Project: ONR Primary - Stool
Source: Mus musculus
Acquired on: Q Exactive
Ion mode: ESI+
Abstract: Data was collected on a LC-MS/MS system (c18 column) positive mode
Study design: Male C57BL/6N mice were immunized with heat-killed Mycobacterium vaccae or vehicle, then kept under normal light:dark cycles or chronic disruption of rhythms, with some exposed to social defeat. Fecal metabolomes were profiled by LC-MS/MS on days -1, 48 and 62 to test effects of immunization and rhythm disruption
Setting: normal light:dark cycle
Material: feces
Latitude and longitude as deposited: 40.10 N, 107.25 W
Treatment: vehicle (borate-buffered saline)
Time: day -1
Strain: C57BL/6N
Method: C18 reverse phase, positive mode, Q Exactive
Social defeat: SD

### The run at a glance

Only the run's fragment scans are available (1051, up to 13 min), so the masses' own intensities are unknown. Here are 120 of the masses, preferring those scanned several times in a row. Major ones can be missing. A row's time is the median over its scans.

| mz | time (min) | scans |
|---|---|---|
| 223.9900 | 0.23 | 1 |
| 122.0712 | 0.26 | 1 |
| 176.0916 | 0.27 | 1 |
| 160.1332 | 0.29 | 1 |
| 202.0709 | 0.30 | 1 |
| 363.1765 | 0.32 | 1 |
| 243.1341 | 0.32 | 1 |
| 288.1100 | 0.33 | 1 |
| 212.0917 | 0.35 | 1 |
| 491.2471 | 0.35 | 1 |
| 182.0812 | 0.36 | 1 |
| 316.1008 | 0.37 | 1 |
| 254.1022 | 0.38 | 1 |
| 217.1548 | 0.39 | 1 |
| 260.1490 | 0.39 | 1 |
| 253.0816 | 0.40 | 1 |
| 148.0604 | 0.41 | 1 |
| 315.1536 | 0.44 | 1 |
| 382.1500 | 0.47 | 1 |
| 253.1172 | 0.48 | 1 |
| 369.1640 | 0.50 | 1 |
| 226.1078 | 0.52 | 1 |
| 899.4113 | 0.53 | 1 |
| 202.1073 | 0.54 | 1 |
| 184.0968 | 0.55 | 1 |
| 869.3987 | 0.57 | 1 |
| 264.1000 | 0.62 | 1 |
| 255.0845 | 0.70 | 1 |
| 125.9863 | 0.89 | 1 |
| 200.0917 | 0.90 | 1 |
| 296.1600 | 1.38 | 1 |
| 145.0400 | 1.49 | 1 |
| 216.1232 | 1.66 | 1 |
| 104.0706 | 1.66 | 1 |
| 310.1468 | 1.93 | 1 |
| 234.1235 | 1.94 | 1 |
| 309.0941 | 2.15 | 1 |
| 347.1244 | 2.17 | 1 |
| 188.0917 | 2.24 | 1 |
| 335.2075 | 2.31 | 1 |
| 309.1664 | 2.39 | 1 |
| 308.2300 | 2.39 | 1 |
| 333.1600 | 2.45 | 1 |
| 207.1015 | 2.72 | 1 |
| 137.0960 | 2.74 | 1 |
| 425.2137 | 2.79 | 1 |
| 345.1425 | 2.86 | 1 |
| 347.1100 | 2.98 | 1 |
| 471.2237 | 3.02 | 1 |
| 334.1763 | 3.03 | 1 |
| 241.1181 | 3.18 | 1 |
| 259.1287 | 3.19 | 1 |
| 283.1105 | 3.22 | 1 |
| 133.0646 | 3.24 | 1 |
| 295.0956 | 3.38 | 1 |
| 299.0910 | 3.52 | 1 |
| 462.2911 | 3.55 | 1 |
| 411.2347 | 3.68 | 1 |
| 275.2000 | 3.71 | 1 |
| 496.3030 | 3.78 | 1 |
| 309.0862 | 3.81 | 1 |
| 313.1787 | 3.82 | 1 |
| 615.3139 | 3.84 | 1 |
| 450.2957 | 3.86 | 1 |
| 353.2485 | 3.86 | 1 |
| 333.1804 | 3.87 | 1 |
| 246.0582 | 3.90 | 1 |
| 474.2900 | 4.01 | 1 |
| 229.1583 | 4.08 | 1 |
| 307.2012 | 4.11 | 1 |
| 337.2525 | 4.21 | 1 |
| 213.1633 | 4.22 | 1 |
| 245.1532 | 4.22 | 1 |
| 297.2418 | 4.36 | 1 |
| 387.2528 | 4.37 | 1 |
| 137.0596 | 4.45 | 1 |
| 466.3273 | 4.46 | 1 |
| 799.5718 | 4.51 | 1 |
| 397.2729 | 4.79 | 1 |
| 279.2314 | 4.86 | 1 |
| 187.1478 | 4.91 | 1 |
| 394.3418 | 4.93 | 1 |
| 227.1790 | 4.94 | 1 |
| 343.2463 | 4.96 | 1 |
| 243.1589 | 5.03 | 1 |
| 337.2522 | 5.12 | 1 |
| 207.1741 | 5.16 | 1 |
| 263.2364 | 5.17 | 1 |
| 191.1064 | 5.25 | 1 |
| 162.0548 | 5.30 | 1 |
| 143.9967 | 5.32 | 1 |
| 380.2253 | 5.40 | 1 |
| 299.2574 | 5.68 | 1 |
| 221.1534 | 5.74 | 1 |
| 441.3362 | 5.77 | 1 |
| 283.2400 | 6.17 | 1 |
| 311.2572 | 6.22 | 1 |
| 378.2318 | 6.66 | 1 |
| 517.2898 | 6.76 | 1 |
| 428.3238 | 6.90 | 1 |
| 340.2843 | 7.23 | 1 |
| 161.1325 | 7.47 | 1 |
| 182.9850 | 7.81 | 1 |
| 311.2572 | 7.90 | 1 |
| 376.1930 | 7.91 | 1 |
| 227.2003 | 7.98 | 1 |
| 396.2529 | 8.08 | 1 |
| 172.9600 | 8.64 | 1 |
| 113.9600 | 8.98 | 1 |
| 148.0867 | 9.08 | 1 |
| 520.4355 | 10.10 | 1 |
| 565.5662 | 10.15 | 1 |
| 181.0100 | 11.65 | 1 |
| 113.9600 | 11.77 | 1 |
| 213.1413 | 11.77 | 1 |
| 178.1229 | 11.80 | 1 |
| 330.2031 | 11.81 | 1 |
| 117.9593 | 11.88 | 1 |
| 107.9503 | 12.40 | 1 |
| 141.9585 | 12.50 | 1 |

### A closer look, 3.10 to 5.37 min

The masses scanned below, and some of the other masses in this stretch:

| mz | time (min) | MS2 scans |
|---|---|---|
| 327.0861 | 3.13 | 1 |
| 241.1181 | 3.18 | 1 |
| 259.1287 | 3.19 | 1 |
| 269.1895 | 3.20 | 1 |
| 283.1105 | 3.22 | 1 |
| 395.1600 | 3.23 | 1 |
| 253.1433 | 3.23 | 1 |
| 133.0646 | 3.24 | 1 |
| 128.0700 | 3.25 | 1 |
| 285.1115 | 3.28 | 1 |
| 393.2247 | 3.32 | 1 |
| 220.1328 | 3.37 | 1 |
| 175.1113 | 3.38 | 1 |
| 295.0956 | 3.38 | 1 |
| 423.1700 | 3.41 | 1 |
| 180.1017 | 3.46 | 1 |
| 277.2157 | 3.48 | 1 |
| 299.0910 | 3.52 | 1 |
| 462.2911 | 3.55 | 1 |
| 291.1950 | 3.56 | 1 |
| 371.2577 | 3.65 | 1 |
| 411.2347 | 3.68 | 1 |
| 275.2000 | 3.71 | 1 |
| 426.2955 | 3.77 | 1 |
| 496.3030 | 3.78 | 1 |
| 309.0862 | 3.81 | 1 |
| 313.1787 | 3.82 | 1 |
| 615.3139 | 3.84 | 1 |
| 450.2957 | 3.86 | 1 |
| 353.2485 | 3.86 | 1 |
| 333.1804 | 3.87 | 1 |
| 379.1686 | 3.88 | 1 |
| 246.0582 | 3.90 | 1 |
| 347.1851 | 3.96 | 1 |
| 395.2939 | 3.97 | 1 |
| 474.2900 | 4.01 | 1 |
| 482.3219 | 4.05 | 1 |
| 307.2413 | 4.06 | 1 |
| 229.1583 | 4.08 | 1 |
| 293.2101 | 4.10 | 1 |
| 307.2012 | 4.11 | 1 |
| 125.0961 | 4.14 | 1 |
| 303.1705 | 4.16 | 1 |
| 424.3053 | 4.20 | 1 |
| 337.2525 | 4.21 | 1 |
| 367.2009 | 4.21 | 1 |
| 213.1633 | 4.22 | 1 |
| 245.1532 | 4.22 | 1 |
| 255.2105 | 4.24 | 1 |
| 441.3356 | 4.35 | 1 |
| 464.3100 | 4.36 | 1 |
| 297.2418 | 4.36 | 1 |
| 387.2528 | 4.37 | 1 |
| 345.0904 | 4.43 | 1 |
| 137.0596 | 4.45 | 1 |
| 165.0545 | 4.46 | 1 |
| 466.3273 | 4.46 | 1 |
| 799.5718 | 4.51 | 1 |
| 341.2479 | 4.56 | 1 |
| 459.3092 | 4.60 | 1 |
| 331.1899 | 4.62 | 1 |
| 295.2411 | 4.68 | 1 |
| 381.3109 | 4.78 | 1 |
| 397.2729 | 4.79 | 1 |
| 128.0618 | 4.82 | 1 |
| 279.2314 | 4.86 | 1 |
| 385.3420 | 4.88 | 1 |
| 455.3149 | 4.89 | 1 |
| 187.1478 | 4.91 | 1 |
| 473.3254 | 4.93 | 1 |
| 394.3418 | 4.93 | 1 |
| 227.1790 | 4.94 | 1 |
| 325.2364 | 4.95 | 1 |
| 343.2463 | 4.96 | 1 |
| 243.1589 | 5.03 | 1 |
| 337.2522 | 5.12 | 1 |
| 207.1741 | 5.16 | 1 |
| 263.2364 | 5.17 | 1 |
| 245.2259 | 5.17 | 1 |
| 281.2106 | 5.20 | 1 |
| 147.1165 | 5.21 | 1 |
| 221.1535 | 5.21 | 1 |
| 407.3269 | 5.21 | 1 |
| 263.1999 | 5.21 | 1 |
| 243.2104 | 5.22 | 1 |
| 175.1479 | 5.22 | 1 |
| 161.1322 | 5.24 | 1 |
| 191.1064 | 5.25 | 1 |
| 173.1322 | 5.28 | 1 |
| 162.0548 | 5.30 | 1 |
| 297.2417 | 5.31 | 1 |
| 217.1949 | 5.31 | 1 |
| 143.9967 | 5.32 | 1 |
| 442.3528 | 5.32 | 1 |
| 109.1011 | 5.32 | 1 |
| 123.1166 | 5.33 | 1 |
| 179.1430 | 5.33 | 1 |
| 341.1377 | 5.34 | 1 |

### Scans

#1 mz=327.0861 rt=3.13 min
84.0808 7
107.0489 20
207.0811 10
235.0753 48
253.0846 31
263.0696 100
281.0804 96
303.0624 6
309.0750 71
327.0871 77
Composition C18H15O6+; not identified further. Confidence 1.00.
Peak formulas, by exact mass: 107.0489 C7H7O+; 207.0811 C15H11O+; 235.0753 C16H11O2+; 263.0696 C17H11O3+; 281.0804 C17H13O4+; 309.0750 C18H13O5+; 327.0871 C18H15O6+ (precursor)

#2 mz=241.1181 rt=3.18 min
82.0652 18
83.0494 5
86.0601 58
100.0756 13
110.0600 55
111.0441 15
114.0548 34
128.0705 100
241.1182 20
Composition C11H17N2O4+; not identified further. Confidence 1.00.
Peak formulas, by exact mass: 82.0652 C5H8N+; 83.0494 C5H7O+; 86.0601 C4H8NO+; 100.0756 C5H10NO+; 110.0600 C6H8NO+; 111.0441 C6H7O2+; 114.0548 C5H8NO2+; 128.0705 C6H10NO2+; 241.1182 C11H17N2O4+ (precursor)

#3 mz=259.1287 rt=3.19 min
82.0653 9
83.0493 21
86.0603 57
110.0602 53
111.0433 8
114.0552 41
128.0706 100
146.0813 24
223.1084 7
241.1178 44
Composition C11H19N2O5+; not identified further. Confidence 1.00. Likely class: Carboxylic acids and derivatives.
Peak formulas, by exact mass: 82.0653 C5H8N+; 83.0493 C5H7O+; 86.0603 C4H8NO+; 110.0602 C6H8NO+; 111.0433 C6H7O2+; 114.0552 C5H8NO2+; 128.0706 C6H10NO2+; 146.0813 C6H12NO3+; 223.1084 C11H15N2O3+; 241.1178 C11H17N2O4+

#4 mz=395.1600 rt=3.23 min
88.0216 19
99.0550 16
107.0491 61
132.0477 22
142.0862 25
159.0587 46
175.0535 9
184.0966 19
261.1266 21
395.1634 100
Small ions: 142.0862 C7H12NO2+, 107.0491 C7H7O+, 99.0550 C4H7N2O+. Formula: undetermined. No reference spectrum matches.

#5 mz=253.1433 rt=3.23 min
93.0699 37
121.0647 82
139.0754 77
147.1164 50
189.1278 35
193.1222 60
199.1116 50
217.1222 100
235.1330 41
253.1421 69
Composition C14H21O4+; not identified further. Confidence 1.00.
Peak formulas, by exact mass: 93.0699 C7H9+; 121.0647 C8H9O+; 139.0754 C8H11O2+; 147.1164 C11H15+; 189.1278 C13H17O+; 193.1222 C12H17O2+; 199.1116 C14H15O+; 217.1222 C14H17O2+; 235.1330 C14H19O3+; 253.1421 C14H21O4+ (precursor)

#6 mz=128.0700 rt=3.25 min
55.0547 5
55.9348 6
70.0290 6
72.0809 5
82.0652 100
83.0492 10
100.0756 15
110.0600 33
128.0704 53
Level 3: C6H9NO2 | [M+H]+ | 2-Azabicyclo[2.1.1]hexane-1-carboxylic acid or isomer | O=C(O)C12CC(CN1)C2.
Peak formulas, by exact mass: 55.0547 C4H7+; 82.0652 C5H8N+; 83.0492 C5H7O+; 110.0600 C6H8NO+; 128.0704 C6H10NO2+ (precursor)

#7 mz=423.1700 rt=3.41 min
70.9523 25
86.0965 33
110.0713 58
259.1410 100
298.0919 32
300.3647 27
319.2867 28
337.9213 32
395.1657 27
Small ions: 110.0713 C5H8N3+, 86.0965 C5H12N+. Formula: undetermined. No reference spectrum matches.

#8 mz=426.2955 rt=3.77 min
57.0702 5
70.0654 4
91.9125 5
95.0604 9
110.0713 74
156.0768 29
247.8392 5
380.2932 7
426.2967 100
Best ion formula, uncertain: C22H40N3O5+. Confidence 0.73.
Peak formulas, by exact mass: 57.0702 C4H9+; 70.0654 C4H8N+; 95.0604 C5H7N2+; 110.0713 C5H8N3+; 156.0768 C6H10N3O2+; 426.2967 C22H40N3O5+ (precursor)

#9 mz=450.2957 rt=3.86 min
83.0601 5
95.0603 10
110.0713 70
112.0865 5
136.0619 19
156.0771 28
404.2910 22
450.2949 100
C24H40N3O5+; most likely C24H39N3O5 as [M+H]+. No structure assigned. Confidence 0.76.
Peak formulas, by exact mass: 83.0601 C4H7N2+; 95.0603 C5H7N2+; 110.0713 C5H8N3+; 112.0865 C5H10N3+; 156.0771 C6H10N3O2+; 404.2910 C23H38N3O3+; 450.2949 C24H40N3O5+ (precursor)

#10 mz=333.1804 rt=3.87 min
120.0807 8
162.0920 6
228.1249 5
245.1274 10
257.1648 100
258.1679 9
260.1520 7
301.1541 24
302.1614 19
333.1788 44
C18H25N2O4+; most likely C18H24N2O4 as [M+H]+. No structure assigned. Confidence 0.98.
Peak formulas, by exact mass: 120.0807 C8H10N+; 162.0920 C10H12NO+; 257.1648 C16H21N2O+; 301.1541 C17H21N2O3+; 302.1614 C17H22N2O3+•; 333.1788 C18H25N2O4+ (precursor)

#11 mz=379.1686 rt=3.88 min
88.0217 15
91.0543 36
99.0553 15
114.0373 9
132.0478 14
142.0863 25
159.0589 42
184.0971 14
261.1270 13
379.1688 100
Composition C19H27N2O4S+; not identified further. Confidence 0.91.
Possible structures for C19H28N2O5S [M+H-H2O]+ (probability): 13% CC(C)(CO)C(O)C(=O)NCCC(=O)NCCSC(=O)Cc1ccccc1 (in silico); 87% other
Peak formulas, by exact mass: 88.0217 C3H6NS+; 91.0543 C7H7+; 99.0553 C4H7N2O+; 114.0373 C5H8NS+; 132.0478 C5H10NOS+; 142.0863 C7H12NO2+; 159.0589 C6H11N2OS+; 184.0971 C9H14NO3+; 261.1270 C11H21N2O3S+; 379.1688 C19H27N2O4S+ (precursor)

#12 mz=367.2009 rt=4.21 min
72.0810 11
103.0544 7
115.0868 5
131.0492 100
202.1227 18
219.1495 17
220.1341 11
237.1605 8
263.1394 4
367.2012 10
C22H27N2O3+; most likely C22H26N2O3 as [M+H]+. No structure assigned. Confidence 0.89.
Possible structures for C22H26N2O3 [M+H]+ (probability): 13% O=C(C=Cc1ccccc1)NCCCCNC(=O)CCc1ccc(O)cc1 (in silico); 5% O=C(C=Cc1ccccc1)NCCCCNC(=O)C(O)Cc1ccccc1 (in silico); 82% other
Peak formulas, by exact mass: 72.0810 C4H10N+; 103.0544 C8H7+; 115.0868 C5H11N2O+; 131.0492 C9H7O+; 202.1227 C13H16NO+; 219.1495 C13H19N2O+; 220.1341 C13H18NO2+; 237.1605 C13H21N2O2+; 263.1394 C14H19N2O3+; 367.2012 C22H27N2O3+ (precursor)

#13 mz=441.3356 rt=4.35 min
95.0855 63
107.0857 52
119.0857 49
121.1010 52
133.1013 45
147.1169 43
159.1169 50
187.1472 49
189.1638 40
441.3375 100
Level 3: related to the [M+H-H2O]+ ion of Asiatic Acid, CC1CCC2(C(=O)O)CCC3(C)C(=CCC4C5(C)CC(O)C(O)C(C)(CO)C5CCC43C)C2C1C, with -CH2O (-30.0106 Da). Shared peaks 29, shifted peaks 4. Ion formula C29H45O3+. The link is tentative.
Peak formulas, by exact mass: 95.0855 C7H11+; 107.0857 C8H11+; 119.0857 C9H11+; 121.1010 C9H13+; 133.1013 C10H13+; 147.1169 C11H15+; 159.1169 C12H15+; 187.1472 C14H19+; 189.1638 C14H21+; 441.3375 C29H45O3+ (precursor)

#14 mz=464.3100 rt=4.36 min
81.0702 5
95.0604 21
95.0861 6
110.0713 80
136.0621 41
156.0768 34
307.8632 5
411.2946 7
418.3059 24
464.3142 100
Composition C25H42N3O5+; not identified further. Confidence 0.98. Likely class: Carboxylic acids and derivatives.
Peak formulas, by exact mass: 81.0702 C6H9+; 95.0604 C5H7N2+; 95.0861 C7H11+; 110.0713 C5H8N3+; 156.0768 C6H10N3O2+; 418.3059 C24H40N3O3+; 464.3142 C25H42N3O5+ (precursor)

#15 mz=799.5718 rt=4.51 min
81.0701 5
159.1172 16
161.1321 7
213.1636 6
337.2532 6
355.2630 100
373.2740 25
Best ion formula, uncertain: C48H79O9+. This ion alone may not settle the call. Confidence 0.79.
Peak formulas, by exact mass: 81.0701 C6H9+; 159.1172 C12H15+; 161.1321 C12H17+; 213.1636 C16H21+; 337.2532 C24H33O+; 355.2630 C24H35O2+; 373.2740 C24H37O3+

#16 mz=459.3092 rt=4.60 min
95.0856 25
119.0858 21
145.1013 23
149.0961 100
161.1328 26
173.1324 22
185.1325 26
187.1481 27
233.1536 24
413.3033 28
Composition C28H43O5+; not identified further. Confidence 1.00.
Peak formulas, by exact mass: 95.0856 C7H11+; 119.0858 C9H11+; 145.1013 C11H13+; 149.0961 C10H13O+; 161.1328 C12H17+; 173.1324 C13H17+; 185.1325 C14H17+; 187.1481 C14H19+; 233.1536 C15H21O2+; 413.3033 C27H41O3+

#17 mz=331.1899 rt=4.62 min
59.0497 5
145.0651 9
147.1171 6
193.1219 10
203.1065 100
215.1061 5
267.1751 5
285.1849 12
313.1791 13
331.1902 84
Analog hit: 1,4a-dimethyl-9-oxo-7-propan-2-yl-3,4,10,10a-tetrahydro-2H-phenanthrene-1-carboxylic acid | CC(C)c1ccc2c(c1)C(=O)CC1C(C)(C(=O)O)CCCC21C | [M+H]+ | delta +15.9949 | +O. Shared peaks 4, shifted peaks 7. Formula C20H26O4, [M+H]+. Treat the relationship as a lead only.
Peak formulas, by exact mass: 145.0651 C10H9O+; 147.1171 C11H15+; 203.1065 C13H15O2+; 215.1061 C14H15O2+; 267.1751 C19H23O+; 285.1849 C19H25O2+; 331.1902 C20H27O4+ (precursor)

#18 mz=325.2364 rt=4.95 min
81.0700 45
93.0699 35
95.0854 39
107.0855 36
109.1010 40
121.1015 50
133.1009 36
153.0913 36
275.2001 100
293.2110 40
Composition C19H33O4+; not identified further. Confidence 1.00.
Peak formulas, by exact mass: 81.0700 C6H9+; 93.0699 C7H9+; 95.0854 C7H11+; 107.0855 C8H11+; 109.1010 C8H13+; 121.1015 C9H13+; 133.1009 C10H13+; 153.0913 C9H13O2+; 275.2001 C18H27O2+; 293.2110 C18H29O3+

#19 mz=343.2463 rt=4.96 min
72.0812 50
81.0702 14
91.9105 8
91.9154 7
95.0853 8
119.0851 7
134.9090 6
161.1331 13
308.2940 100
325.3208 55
Small ions: 161.1331 C12H17+, 119.0851 C9H11+, 95.0853 C7H11+, 81.0702 C6H9+, 72.0812 C4H10N+. Formula: undetermined. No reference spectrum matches.

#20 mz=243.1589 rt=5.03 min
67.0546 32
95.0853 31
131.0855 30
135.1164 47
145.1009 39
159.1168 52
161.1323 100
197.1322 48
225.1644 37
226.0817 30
Best ion formula, uncertain: C13H23O4+. Confidence 0.62.
Peak formulas, by exact mass: 67.0546 C5H7+; 95.0853 C7H11+; 131.0855 C10H11+; 135.1164 C10H15+; 145.1009 C11H13+; 159.1168 C12H15+; 161.1323 C12H17+

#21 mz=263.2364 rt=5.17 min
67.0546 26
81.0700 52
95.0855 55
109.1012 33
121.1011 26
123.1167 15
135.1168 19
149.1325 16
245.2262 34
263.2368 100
Composition C18H31O+; not identified further. Confidence 1.00.
Peak formulas, by exact mass: 67.0546 C5H7+; 81.0700 C6H9+; 95.0855 C7H11+; 109.1012 C8H13+; 121.1011 C9H13+; 123.1167 C9H15+; 135.1168 C10H15+; 149.1325 C11H17+; 245.2262 C18H29+; 263.2368 C18H31O+ (precursor)

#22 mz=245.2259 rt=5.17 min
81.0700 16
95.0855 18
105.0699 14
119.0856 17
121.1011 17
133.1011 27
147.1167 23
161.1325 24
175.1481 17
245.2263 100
Composition C18H29+; not identified further. Confidence 1.00.
Peak formulas, by exact mass: 81.0700 C6H9+; 95.0855 C7H11+; 105.0699 C8H9+; 119.0856 C9H11+; 121.1011 C9H13+; 133.1011 C10H13+; 147.1167 C11H15+; 161.1325 C12H17+; 175.1481 C13H19+; 245.2263 C18H29+ (precursor)

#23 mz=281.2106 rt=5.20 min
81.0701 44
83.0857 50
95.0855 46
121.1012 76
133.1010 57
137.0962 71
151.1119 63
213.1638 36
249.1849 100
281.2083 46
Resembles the [M+H]+ spectrum of FA 18:3;O (m/z 295.2268); the precursor differs by -CH2. 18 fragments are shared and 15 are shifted. So [M+H]+ of C17H28O3. The link is tentative.
Peak formulas, by exact mass: 81.0701 C6H9+; 83.0857 C6H11+; 95.0855 C7H11+; 121.1012 C9H13+; 133.1010 C10H13+; 137.0962 C9H13O+; 151.1119 C10H15O+; 281.2083 C17H29O3+ (precursor)

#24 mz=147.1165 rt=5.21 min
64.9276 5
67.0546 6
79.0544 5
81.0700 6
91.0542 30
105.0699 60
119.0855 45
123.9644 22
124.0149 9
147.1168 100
Composition C11H15+; not identified further. Confidence 1.00.
Peak formulas, by exact mass: 67.0546 C5H7+; 79.0544 C6H7+; 81.0700 C6H9+; 91.0542 C7H7+; 105.0699 C8H9+; 119.0855 C9H11+; 147.1168 C11H15+ (precursor)

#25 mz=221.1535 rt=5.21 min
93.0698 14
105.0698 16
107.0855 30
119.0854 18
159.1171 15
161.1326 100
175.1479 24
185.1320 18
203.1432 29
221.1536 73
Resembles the [M+H-H2O]+ spectrum of Walleminone (C=C1CC(O)C(O)C(C)C(=O)CC2C1CC2(C)C, m/z 235.1693); the precursor differs by -CH2. (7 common, 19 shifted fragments) Ion formula C14H21O2+. The formula is firmer than the structure.
Peak formulas, by exact mass: 93.0698 C7H9+; 105.0698 C8H9+; 107.0855 C8H11+; 119.0854 C9H11+; 159.1171 C12H15+; 161.1326 C12H17+; 175.1479 C13H19+; 185.1320 C14H17+; 203.1432 C14H19O+; 221.1536 C14H21O2+ (precursor)

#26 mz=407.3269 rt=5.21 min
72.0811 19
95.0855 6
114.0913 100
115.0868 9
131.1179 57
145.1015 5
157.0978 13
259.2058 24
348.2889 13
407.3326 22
C24H43N2O3+; most likely C24H42N2O3 as [M+H]+. No structure assigned. Confidence 0.71.
Peak formulas, by exact mass: 72.0811 C4H10N+; 95.0855 C7H11+; 114.0913 C6H12NO+; 115.0868 C5H11N2O+; 131.1179 C6H15N2O+; 145.1015 C11H13+; 157.0978 C7H13N2O2+; 259.2058 C18H27O+; 348.2889 C22H38NO2+

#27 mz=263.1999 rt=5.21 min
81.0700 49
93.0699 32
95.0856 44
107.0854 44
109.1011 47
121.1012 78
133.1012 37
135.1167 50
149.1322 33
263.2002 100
Comes out with scan 23, and together they fit one molecule, C17H28O3, as [M+H]+ there and [M+H-H2O]+ here. Tentatively the lipid FA 17:3;O (C17H28O3, [M+H-H2O]+). Confidence 0.55.
Peak formulas, by exact mass: 81.0700 C6H9+; 93.0699 C7H9+; 95.0856 C7H11+; 107.0854 C8H11+; 109.1011 C8H13+; 121.1012 C9H13+; 133.1012 C10H13+; 135.1167 C10H15+; 149.1322 C11H17+; 263.2002 C17H27O2+ (precursor)

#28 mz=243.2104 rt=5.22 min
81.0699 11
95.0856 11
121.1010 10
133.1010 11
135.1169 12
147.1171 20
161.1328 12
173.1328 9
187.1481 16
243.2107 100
Composition C18H27+; not identified further. Confidence 1.00.
Peak formulas, by exact mass: 81.0699 C6H9+; 95.0856 C7H11+; 121.1010 C9H13+; 133.1010 C10H13+; 135.1169 C10H15+; 147.1171 C11H15+; 161.1328 C12H17+; 173.1328 C13H17+; 187.1481 C14H19+; 243.2107 C18H27+ (precursor)

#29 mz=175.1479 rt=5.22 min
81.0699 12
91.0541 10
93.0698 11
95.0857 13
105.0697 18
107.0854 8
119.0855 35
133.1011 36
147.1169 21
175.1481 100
Composition C13H19+; not identified further. Confidence 1.00.
Possible structures for C13H20O [M+H-H2O]+ (probability): 12% 2,5,5-trimethyl-1,3,6,7-tetrahydronaphthalen-2-ol, CC1(O)CC=C2C(=CCCC2(C)C)C1; 3% CC1=CC2=CC(O)CC(C)(C)C2CC1 (in silico); 85% other
Peak formulas, by exact mass: 81.0699 C6H9+; 91.0541 C7H7+; 93.0698 C7H9+; 95.0857 C7H11+; 105.0697 C8H9+; 107.0854 C8H11+; 119.0855 C9H11+; 133.1011 C10H13+; 147.1169 C11H15+; 175.1481 C13H19+ (precursor)

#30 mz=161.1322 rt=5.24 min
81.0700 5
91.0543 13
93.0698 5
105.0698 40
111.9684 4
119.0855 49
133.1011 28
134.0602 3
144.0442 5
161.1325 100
Composition C12H17+; not identified further. Confidence 1.00.
Possible structures for C12H18O [M+H-H2O]+ (probability): 6% CC1(C)C2CC=C(C3(O)CC3)C1C2; 6% 2-ethenyl-6-ethylidenebicyclo[2.2.2]octan-2-ol, C=CC1(O)CC2CCC1C(=CC)C2; 88% other
Peak formulas, by exact mass: 81.0700 C6H9+; 91.0543 C7H7+; 93.0698 C7H9+; 105.0698 C8H9+; 119.0855 C9H11+; 133.1011 C10H13+; 161.1325 C12H17+ (precursor)

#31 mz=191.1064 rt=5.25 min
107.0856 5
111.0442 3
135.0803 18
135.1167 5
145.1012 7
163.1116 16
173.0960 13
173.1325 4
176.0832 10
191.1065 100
Composition C12H15O2+; not identified further. Confidence 1.00.
Peak formulas, by exact mass: 107.0856 C8H11+; 111.0442 C6H7O2+; 135.0803 C9H11O+; 135.1167 C10H15+; 145.1012 C11H13+; 163.1116 C11H15O+; 173.0960 C12H13O+; 176.0832 C11H12O2+•; 191.1065 C12H15O2+ (precursor)

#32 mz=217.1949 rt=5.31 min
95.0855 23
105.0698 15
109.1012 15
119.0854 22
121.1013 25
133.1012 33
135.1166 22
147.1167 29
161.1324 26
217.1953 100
Composition C16H25+; not identified further. Confidence 1.00.
Peak formulas, by exact mass: 95.0855 C7H11+; 105.0698 C8H9+; 109.1012 C8H13+; 119.0854 C9H11+; 121.1013 C9H13+; 133.1012 C10H13+; 135.1166 C10H15+; 147.1167 C11H15+; 161.1324 C12H17+; 217.1953 C16H25+ (precursor)

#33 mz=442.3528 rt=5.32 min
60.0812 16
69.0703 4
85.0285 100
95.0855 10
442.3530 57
Level 3: CAR 18:1;O | C25H47NO5 | [M+H]+.
Peak formulas, by exact mass: 60.0812 C3H10N+; 69.0703 C5H9+; 85.0285 C4H5O2+; 95.0855 C7H11+; 442.3530 C25H48NO5+ (precursor)

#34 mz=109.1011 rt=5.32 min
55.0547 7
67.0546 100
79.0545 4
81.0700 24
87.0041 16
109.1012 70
Composition C8H13+; not identified further. May be an in-source fragment. Confidence 1.00.
Peak formulas, by exact mass: 55.0547 C4H7+; 67.0546 C5H7+; 79.0545 C6H7+; 81.0700 C6H9+; 109.1012 C8H13+ (precursor)

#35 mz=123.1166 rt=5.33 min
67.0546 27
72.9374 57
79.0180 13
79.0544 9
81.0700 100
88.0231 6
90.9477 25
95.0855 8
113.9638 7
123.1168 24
Composition C9H15+; not identified further. Confidence 0.98.
Peak formulas, by exact mass: 67.0546 C5H7+; 79.0544 C6H7+; 81.0700 C6H9+; 95.0855 C7H11+; 123.1168 C9H15+ (precursor)

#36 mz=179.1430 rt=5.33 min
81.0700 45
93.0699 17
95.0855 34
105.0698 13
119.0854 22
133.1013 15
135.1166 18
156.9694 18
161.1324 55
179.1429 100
Composition C12H19O+; not identified further. Confidence 1.00.
Peak formulas, by exact mass: 81.0700 C6H9+; 93.0699 C7H9+; 95.0855 C7H11+; 105.0698 C8H9+; 119.0854 C9H11+; 133.1013 C10H13+; 135.1166 C10H15+; 161.1324 C12H17+; 179.1429 C12H19O+ (precursor)

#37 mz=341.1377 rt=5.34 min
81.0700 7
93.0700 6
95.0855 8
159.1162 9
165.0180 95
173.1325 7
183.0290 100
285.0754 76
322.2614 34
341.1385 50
Composition C20H21O5+; not identified further. Confidence 1.00.
Peak formulas, by exact mass: 81.0700 C6H9+; 93.0700 C7H9+; 95.0855 C7H11+; 159.1162 C12H15+; 165.0180 C8H5O4+; 173.1325 C13H17+; 183.0290 C8H7O5+; 285.0754 C16H13O5+; 341.1385 C20H21O5+ (precursor)

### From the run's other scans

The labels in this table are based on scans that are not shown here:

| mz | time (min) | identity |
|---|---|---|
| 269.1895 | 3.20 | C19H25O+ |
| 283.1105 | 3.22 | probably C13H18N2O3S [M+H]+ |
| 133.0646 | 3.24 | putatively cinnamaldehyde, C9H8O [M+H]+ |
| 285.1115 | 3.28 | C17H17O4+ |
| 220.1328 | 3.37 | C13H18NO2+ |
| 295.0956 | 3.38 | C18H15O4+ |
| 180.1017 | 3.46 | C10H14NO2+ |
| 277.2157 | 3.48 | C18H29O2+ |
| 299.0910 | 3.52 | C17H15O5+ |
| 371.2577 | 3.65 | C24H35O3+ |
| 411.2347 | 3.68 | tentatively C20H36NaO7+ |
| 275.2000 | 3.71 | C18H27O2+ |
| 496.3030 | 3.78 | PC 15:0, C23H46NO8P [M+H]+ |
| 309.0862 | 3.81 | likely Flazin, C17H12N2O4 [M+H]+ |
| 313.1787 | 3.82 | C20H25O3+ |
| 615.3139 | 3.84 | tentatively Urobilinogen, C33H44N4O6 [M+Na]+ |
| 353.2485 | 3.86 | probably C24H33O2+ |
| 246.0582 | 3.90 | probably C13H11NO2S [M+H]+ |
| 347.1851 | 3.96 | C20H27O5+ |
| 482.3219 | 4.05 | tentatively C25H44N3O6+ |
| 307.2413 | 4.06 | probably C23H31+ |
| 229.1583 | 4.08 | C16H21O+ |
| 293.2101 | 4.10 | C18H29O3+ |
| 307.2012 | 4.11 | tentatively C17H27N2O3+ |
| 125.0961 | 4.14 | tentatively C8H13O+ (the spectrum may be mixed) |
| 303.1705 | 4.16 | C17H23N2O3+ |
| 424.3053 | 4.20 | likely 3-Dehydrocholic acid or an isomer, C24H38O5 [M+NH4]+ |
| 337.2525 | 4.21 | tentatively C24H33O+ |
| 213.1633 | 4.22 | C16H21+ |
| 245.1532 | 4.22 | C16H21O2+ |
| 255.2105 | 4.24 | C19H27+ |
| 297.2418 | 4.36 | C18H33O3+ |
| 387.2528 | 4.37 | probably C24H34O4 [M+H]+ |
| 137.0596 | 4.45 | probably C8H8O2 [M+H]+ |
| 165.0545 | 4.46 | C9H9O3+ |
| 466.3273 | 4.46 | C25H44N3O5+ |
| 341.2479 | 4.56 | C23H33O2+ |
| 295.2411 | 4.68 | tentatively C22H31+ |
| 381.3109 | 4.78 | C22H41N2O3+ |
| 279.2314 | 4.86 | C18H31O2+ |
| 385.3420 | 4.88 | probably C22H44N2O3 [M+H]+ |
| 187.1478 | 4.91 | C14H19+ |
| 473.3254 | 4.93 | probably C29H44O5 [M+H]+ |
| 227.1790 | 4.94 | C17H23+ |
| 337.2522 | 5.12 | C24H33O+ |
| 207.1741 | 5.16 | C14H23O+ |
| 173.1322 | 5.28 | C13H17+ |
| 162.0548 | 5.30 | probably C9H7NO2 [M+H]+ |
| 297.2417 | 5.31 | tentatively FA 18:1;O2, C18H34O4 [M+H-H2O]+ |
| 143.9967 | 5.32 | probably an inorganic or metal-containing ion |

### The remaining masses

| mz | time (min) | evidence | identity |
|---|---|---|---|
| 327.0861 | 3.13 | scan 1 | C18H15O6+ |
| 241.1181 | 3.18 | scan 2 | C11H17N2O4+ |
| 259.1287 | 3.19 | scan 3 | C11H19N2O5+ |
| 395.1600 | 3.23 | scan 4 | no label |
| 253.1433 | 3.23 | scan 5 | C14H21O4+ |
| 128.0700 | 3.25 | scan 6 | tentatively 2-Azabicyclo[2.1.1]hexane-1-carboxylic acid or an isomer, C6H9NO2 [M+H]+ |
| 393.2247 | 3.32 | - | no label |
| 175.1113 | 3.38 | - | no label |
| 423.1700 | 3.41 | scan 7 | no label |
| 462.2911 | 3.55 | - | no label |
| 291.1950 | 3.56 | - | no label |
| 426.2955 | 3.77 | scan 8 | tentatively C22H40N3O5+ |
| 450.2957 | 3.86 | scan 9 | probably C24H39N3O5 [M+H]+ |
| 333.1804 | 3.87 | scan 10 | probably C18H24N2O4 [M+H]+ |
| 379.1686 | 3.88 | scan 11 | C19H27N2O4S+ |
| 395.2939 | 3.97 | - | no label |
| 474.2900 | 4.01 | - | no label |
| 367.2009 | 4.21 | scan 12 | probably C22H26N2O3 [M+H]+ |
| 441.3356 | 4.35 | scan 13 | C29H45O3+ |
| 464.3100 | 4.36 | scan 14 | C25H42N3O5+ |
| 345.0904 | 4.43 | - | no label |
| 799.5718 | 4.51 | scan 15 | tentatively C48H79O9+ |
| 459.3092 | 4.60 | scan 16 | C28H43O5+ |
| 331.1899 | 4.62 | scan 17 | probably C20H26O4 [M+H]+ |
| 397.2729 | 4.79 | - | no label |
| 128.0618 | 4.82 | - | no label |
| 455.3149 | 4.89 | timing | probably [M+H-H2O]+ of the molecule that gives 473.3254 (C29H44O5) |
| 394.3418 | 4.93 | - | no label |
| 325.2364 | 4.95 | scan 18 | C19H33O4+ |
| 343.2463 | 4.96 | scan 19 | no label |
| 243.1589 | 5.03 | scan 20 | tentatively C13H23O4+ |
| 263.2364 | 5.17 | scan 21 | C18H31O+ |
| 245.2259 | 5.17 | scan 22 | C18H29+ |
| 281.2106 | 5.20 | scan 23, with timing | probably [M+H]+ of the molecule that gives 263.1999 (tentatively FA 17:3;O) |
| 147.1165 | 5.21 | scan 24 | C11H15+ |
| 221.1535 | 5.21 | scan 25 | C14H21O2+ |
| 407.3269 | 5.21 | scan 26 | probably C24H42N2O3 [M+H]+ |
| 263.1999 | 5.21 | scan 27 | tentatively FA 17:3;O, C17H28O3 [M+H-H2O]+ |
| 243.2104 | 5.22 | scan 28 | C18H27+ |
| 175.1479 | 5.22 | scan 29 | C13H19+ |
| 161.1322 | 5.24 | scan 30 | C12H17+ |
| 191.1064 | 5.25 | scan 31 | C12H15O2+ |
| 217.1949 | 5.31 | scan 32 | C16H25+ |
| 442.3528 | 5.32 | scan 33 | CAR 18:1;O, C25H47NO5 [M+H]+ |
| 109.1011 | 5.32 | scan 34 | C8H13+ |
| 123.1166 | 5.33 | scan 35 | C9H15+ |
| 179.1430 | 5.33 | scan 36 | C12H19O+ |
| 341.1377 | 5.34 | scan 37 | C20H21O5+ |

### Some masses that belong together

- At 4.93 min, 2 masses probably come from one molecule, C29H44O5: 473.3254 [M+H]+ and 455.3149 [M+H-H2O]+.
- At 5.21 min, 2 masses probably come from one molecule, tentatively FA 17:3;O (C17H28O3): 263.1999 [M+H-H2O]+ and 281.2106 [M+H]+.